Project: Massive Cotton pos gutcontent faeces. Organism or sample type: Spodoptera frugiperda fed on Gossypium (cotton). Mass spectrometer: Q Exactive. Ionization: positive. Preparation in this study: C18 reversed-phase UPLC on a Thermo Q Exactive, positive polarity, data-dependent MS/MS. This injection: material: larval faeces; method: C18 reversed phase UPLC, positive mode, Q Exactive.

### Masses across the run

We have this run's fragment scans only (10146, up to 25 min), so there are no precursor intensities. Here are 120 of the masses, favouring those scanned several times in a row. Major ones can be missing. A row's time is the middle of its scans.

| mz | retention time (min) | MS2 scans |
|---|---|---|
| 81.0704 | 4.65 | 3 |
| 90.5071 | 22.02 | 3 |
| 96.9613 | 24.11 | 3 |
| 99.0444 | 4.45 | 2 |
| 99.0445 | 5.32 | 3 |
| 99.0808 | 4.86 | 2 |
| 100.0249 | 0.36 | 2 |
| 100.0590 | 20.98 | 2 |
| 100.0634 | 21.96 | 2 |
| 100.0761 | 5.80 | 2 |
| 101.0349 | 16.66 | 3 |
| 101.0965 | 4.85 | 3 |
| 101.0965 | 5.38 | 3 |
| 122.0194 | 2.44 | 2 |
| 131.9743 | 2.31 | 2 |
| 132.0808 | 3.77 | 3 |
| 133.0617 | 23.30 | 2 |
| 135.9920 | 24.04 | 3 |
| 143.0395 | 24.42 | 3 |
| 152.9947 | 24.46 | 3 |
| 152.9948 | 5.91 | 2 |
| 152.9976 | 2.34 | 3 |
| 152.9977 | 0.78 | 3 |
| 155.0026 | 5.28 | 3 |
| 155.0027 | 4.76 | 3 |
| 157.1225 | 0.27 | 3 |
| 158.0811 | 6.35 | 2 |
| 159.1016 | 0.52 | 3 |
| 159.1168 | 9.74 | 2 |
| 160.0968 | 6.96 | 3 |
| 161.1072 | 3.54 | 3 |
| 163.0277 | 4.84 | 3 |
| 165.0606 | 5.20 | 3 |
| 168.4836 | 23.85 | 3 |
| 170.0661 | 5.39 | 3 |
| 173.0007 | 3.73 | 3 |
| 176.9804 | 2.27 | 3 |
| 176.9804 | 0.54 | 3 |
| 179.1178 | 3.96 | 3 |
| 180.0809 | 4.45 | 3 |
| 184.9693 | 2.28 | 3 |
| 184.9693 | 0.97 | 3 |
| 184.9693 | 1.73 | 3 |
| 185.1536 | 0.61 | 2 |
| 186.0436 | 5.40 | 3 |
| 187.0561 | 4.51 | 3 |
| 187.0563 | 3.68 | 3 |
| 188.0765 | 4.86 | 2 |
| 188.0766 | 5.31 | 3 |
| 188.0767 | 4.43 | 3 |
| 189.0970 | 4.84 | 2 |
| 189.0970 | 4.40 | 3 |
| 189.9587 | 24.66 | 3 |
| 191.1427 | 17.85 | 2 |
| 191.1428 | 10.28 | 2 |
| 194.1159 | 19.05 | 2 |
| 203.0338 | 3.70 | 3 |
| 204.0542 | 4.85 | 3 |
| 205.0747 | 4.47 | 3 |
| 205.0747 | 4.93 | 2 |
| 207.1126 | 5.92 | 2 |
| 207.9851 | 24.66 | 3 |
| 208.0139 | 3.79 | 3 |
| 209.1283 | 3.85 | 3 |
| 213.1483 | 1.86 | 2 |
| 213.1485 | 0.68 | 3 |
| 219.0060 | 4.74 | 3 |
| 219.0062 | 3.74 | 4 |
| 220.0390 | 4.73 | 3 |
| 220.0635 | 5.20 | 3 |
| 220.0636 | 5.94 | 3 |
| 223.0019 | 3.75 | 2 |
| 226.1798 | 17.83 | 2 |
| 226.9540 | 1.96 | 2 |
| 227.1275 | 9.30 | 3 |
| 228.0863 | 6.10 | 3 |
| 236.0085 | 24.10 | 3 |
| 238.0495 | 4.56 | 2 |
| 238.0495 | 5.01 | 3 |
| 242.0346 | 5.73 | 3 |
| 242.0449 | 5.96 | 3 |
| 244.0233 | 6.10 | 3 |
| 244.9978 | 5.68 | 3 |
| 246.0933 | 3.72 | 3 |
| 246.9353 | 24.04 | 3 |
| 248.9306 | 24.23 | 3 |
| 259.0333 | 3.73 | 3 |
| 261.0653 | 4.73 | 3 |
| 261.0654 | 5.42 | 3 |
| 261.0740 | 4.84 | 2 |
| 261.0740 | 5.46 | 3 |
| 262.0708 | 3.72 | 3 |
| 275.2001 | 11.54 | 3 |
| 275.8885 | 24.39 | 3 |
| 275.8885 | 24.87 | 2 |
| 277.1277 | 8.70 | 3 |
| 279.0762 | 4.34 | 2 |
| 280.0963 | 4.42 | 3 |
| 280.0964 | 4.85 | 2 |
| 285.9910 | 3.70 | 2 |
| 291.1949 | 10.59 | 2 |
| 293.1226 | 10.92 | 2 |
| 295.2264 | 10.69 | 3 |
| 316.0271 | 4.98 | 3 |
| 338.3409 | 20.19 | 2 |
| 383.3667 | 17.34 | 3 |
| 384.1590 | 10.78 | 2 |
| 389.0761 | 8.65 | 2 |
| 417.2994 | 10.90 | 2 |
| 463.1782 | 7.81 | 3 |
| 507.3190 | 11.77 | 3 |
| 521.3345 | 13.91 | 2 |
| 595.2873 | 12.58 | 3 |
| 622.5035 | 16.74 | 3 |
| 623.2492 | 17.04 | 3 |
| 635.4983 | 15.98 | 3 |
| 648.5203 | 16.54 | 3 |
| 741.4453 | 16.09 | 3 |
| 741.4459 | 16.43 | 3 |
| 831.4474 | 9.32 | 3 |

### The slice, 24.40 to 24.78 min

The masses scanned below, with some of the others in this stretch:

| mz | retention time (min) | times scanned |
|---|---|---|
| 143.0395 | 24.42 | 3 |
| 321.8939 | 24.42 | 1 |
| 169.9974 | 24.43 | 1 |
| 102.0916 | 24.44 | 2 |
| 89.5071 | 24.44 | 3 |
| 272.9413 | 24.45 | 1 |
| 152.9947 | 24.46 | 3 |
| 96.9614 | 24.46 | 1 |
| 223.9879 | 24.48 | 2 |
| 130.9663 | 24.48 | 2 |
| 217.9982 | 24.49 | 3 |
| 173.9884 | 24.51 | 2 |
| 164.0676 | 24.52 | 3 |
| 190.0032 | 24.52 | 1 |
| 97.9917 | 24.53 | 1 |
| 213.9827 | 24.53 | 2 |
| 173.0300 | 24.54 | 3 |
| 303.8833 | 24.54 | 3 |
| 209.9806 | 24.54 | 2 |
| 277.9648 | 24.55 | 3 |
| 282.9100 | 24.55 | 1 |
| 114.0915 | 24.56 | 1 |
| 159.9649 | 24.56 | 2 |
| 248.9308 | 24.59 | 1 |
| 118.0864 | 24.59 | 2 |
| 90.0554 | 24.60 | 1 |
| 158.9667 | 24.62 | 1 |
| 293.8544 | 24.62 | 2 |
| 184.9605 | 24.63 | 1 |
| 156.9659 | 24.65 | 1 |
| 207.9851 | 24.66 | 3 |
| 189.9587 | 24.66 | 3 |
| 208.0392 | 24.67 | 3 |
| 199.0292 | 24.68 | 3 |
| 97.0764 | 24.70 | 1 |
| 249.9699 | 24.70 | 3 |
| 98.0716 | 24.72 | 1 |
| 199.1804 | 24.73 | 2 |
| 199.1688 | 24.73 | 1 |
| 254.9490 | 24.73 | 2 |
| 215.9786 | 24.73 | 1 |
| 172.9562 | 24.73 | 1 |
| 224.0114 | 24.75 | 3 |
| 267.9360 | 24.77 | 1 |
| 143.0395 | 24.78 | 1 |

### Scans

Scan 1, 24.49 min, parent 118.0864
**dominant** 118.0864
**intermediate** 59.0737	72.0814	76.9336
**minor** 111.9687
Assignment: Ion formula C5H12NO2+; adduct and structure open. Confidence 0.92.
Peak assignments: m/z 72.0814 C4H10N+ (CH2O2 lost) | m/z 118.0864 precursor

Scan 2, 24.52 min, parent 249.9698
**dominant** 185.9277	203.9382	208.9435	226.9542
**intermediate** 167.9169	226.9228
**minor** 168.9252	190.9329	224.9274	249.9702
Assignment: Reads as inorganic or metal-containing ion. Confidence 0.80.

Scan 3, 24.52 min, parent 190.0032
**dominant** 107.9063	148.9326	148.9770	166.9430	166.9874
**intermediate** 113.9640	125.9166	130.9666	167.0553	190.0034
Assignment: Reads as inorganic or metal-containing ion. Confidence 0.80.

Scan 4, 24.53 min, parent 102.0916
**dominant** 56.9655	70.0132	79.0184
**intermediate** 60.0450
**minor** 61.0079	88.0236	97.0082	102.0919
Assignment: Ion formula probably C5H12NO+. The call may need more than this one scan. Some main peaks are unassigned, so the spectrum may be mixed.

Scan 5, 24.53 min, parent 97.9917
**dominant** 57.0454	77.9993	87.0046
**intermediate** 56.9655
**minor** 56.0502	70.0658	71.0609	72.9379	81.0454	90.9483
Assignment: Probably not a sample metabolite as such: magnesium adduct ion, MgC2H4NS+. Confidence 0.91.

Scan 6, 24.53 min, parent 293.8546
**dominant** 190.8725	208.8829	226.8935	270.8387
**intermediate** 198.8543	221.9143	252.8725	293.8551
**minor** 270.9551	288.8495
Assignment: Reads as inorganic or metal-containing ion. Confidence 0.80.

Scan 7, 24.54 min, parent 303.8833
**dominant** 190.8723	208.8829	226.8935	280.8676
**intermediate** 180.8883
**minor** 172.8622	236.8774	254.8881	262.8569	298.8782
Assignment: Reads as inorganic or metal-containing ion. Confidence 0.80.

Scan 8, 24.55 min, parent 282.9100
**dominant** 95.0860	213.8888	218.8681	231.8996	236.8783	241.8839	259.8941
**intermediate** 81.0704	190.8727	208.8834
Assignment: Reads as inorganic or metal-containing ion. Confidence 0.80.

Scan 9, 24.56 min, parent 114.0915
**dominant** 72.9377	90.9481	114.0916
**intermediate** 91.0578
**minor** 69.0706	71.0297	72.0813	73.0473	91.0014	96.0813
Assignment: Ion formula probably C6H12NO+. The call may need more than this one scan. Some main peaks are unassigned, so the spectrum may be mixed.

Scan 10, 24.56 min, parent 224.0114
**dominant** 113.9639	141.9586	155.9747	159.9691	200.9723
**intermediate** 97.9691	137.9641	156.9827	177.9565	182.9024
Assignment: Reads as inorganic or metal-containing ion. Confidence 0.80.

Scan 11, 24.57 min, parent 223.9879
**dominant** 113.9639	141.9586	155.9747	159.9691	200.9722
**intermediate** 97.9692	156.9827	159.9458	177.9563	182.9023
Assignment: Reads as inorganic or metal-containing ion. Confidence 0.80.

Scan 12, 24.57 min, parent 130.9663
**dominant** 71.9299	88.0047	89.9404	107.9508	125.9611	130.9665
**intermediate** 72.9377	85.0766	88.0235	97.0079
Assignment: Reads as inorganic or metal-containing ion. Confidence 0.80.

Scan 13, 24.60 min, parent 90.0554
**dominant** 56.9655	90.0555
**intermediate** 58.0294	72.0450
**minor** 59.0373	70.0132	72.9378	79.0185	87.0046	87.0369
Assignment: Ion C3H8NO2+, likely [M+H]+ of C3H7NO2; structure open.

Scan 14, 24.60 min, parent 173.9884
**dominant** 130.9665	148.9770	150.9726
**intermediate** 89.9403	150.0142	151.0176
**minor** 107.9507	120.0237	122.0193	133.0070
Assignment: Reads as inorganic or metal-containing ion. Confidence 0.80.

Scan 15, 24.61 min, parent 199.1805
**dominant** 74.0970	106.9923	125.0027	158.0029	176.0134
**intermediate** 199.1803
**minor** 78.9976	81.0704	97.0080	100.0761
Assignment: Ion formula probably C11H23N2O+. Some main peaks are unassigned, so the spectrum may be mixed.

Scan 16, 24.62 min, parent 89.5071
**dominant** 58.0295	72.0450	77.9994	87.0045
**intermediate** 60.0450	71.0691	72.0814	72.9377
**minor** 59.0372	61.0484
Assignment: No formula scored well. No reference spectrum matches.

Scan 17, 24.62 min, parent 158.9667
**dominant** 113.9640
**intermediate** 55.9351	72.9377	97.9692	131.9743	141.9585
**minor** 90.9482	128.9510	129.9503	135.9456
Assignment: Reads as salt cluster ion. Confidence 0.80.

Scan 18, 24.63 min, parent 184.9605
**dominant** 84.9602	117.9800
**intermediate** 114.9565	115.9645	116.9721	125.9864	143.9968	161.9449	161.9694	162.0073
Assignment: Reads as inorganic or metal-containing ion. Confidence 0.80.

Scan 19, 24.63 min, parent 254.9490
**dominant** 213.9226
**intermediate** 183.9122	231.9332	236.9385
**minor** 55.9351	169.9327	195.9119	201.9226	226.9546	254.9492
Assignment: Reads as inorganic or metal-containing ion. Confidence 0.80.

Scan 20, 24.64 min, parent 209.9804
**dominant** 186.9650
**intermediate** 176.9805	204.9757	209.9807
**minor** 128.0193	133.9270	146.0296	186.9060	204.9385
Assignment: Reads as inorganic or metal-containing ion. Confidence 0.80.

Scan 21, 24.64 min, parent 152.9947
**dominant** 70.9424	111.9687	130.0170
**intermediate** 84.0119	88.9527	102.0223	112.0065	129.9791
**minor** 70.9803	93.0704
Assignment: No formula scored well. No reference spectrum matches.

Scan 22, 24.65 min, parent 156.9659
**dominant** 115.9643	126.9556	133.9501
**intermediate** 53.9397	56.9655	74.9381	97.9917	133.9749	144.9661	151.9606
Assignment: Reads as inorganic or metal-containing ion. Confidence 0.80.

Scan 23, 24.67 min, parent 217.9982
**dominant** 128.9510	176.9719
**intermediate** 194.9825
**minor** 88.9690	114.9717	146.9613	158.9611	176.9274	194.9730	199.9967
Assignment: Reads as inorganic or metal-containing ion. Confidence 0.80.

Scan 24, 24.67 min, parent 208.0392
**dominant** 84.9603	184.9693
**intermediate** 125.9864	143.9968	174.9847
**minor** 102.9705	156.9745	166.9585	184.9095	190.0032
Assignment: Reads as inorganic or metal-containing ion. Confidence 0.80.

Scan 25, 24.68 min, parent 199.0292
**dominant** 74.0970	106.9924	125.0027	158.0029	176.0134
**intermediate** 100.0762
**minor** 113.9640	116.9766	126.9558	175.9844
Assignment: No formula scored well. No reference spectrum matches.

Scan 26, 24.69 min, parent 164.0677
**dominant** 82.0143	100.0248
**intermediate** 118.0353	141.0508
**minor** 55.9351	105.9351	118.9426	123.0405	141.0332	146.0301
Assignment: Probably not a sample metabolite as such: magnesium adduct ion, MgC6H10N3O+. Confidence 0.56.

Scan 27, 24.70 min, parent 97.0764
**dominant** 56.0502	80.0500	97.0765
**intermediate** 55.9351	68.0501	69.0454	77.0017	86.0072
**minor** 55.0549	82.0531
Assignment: Ion formula probably C5H9N2+. The call may need more than this one scan. Confidence 0.78.
Peak assignments: m/z 55.0549 C4H7+ (CH2N2 lost) | m/z 56.0502 C3H6N+ (C2H3N lost) | m/z 68.0501 C4H6N+ (CH3N lost) | m/z 69.0454 C3H5N2+ (C2H4 lost) | m/z 80.0500 C5H6N+ (NH3 lost) | m/z 97.0765 precursor

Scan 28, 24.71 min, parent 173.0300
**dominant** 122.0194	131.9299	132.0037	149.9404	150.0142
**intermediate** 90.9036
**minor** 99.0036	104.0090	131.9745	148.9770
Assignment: Reads as inorganic or metal-containing ion. A better scan would help confirm this. Confidence 0.78.

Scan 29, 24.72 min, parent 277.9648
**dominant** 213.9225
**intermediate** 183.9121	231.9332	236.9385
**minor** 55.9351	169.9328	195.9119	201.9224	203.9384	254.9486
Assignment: Reads as inorganic or metal-containing ion. Confidence 0.80.

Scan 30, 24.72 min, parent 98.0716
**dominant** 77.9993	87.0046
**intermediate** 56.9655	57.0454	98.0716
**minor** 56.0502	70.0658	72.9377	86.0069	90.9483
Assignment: Ion formula probably C4H8N3+. The call may need more than this one scan. Some main peaks are unassigned, so the spectrum may be mixed.

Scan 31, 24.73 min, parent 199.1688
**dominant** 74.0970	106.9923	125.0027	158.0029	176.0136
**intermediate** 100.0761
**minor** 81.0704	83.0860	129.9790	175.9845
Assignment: Ion formula probably C12H23O2+. The call may need more than this one scan. Some main peaks are unassigned, so the spectrum may be mixed.

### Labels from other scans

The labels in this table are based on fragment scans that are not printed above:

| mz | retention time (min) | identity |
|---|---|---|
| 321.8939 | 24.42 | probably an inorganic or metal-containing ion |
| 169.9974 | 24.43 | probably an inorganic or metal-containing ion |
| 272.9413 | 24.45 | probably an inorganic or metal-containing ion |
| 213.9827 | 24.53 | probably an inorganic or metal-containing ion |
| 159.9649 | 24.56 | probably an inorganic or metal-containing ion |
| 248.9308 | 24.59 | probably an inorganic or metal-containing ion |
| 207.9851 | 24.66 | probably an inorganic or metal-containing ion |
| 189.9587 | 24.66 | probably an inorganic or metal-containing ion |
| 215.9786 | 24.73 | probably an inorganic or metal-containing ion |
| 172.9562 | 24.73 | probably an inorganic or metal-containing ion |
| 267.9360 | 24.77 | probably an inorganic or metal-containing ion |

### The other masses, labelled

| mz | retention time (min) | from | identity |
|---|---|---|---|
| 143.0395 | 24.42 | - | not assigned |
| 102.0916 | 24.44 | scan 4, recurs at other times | tentatively C5H12NO+ (the spectrum may be mixed) (perhaps background, or a peak's tail) |
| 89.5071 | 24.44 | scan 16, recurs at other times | not assigned (perhaps background, or a peak's tail) |
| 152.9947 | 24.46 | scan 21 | not assigned |
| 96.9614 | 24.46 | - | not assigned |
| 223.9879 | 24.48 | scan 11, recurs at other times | probably an inorganic or metal-containing ion (perhaps background, or a peak's tail) |
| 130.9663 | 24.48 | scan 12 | probably an inorganic or metal-containing ion |
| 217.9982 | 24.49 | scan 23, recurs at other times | probably an inorganic or metal-containing ion (perhaps background, or a peak's tail) |
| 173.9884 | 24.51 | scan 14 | probably an inorganic or metal-containing ion |
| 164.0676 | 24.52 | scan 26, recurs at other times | probably a magnesium adduct ion (perhaps background, or a peak's tail) |
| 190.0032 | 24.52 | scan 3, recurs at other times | probably an inorganic or metal-containing ion (perhaps background, or a peak's tail) |
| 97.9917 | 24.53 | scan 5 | probably a magnesium adduct ion |
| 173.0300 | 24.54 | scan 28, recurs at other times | probably an inorganic or metal-containing ion (perhaps background, or a peak's tail) |
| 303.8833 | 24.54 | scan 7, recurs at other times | probably an inorganic or metal-containing ion (perhaps background, or a peak's tail) |
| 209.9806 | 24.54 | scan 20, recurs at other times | probably an inorganic or metal-containing ion (perhaps background, or a peak's tail) |
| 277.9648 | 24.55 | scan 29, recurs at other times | probably an inorganic or metal-containing ion (perhaps background, or a peak's tail) |
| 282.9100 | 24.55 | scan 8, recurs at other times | probably an inorganic or metal-containing ion (perhaps background, or a peak's tail) |
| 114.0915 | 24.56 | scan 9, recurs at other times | tentatively C6H12NO+ (the spectrum may be mixed) (perhaps background, or a peak's tail) |
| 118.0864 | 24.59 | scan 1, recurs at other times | C5H12NO2+ (perhaps background, or a peak's tail) |
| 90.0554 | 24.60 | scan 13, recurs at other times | probably C3H7NO2 [M+H]+ (perhaps background, or a peak's tail) |
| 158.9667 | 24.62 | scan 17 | probably a salt cluster ion |
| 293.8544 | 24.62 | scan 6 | probably an inorganic or metal-containing ion |
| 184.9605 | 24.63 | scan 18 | probably an inorganic or metal-containing ion |
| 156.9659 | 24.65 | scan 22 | probably an inorganic or metal-containing ion |
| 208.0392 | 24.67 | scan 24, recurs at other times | probably an inorganic or metal-containing ion (perhaps background, or a peak's tail) |
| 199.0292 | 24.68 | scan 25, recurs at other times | not assigned (perhaps background, or a peak's tail) |
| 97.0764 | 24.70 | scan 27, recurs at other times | tentatively C5H9N2+ (perhaps background, or a peak's tail) |
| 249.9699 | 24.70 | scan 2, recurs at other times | probably an inorganic or metal-containing ion (perhaps background, or a peak's tail) |
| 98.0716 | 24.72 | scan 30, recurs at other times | tentatively C4H8N3+ (the spectrum may be mixed) (perhaps background, or a peak's tail) |
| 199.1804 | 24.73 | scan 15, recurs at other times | tentatively C11H23N2O+ (the spectrum may be mixed) (perhaps background, or a peak's tail) |
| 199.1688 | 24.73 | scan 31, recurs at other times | tentatively C12H23O2+ (the spectrum may be mixed) (perhaps background, or a peak's tail) |
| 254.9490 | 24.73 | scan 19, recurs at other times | probably an inorganic or metal-containing ion (perhaps background, or a peak's tail) |
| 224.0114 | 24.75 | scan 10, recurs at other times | probably an inorganic or metal-containing ion (perhaps background, or a peak's tail) |
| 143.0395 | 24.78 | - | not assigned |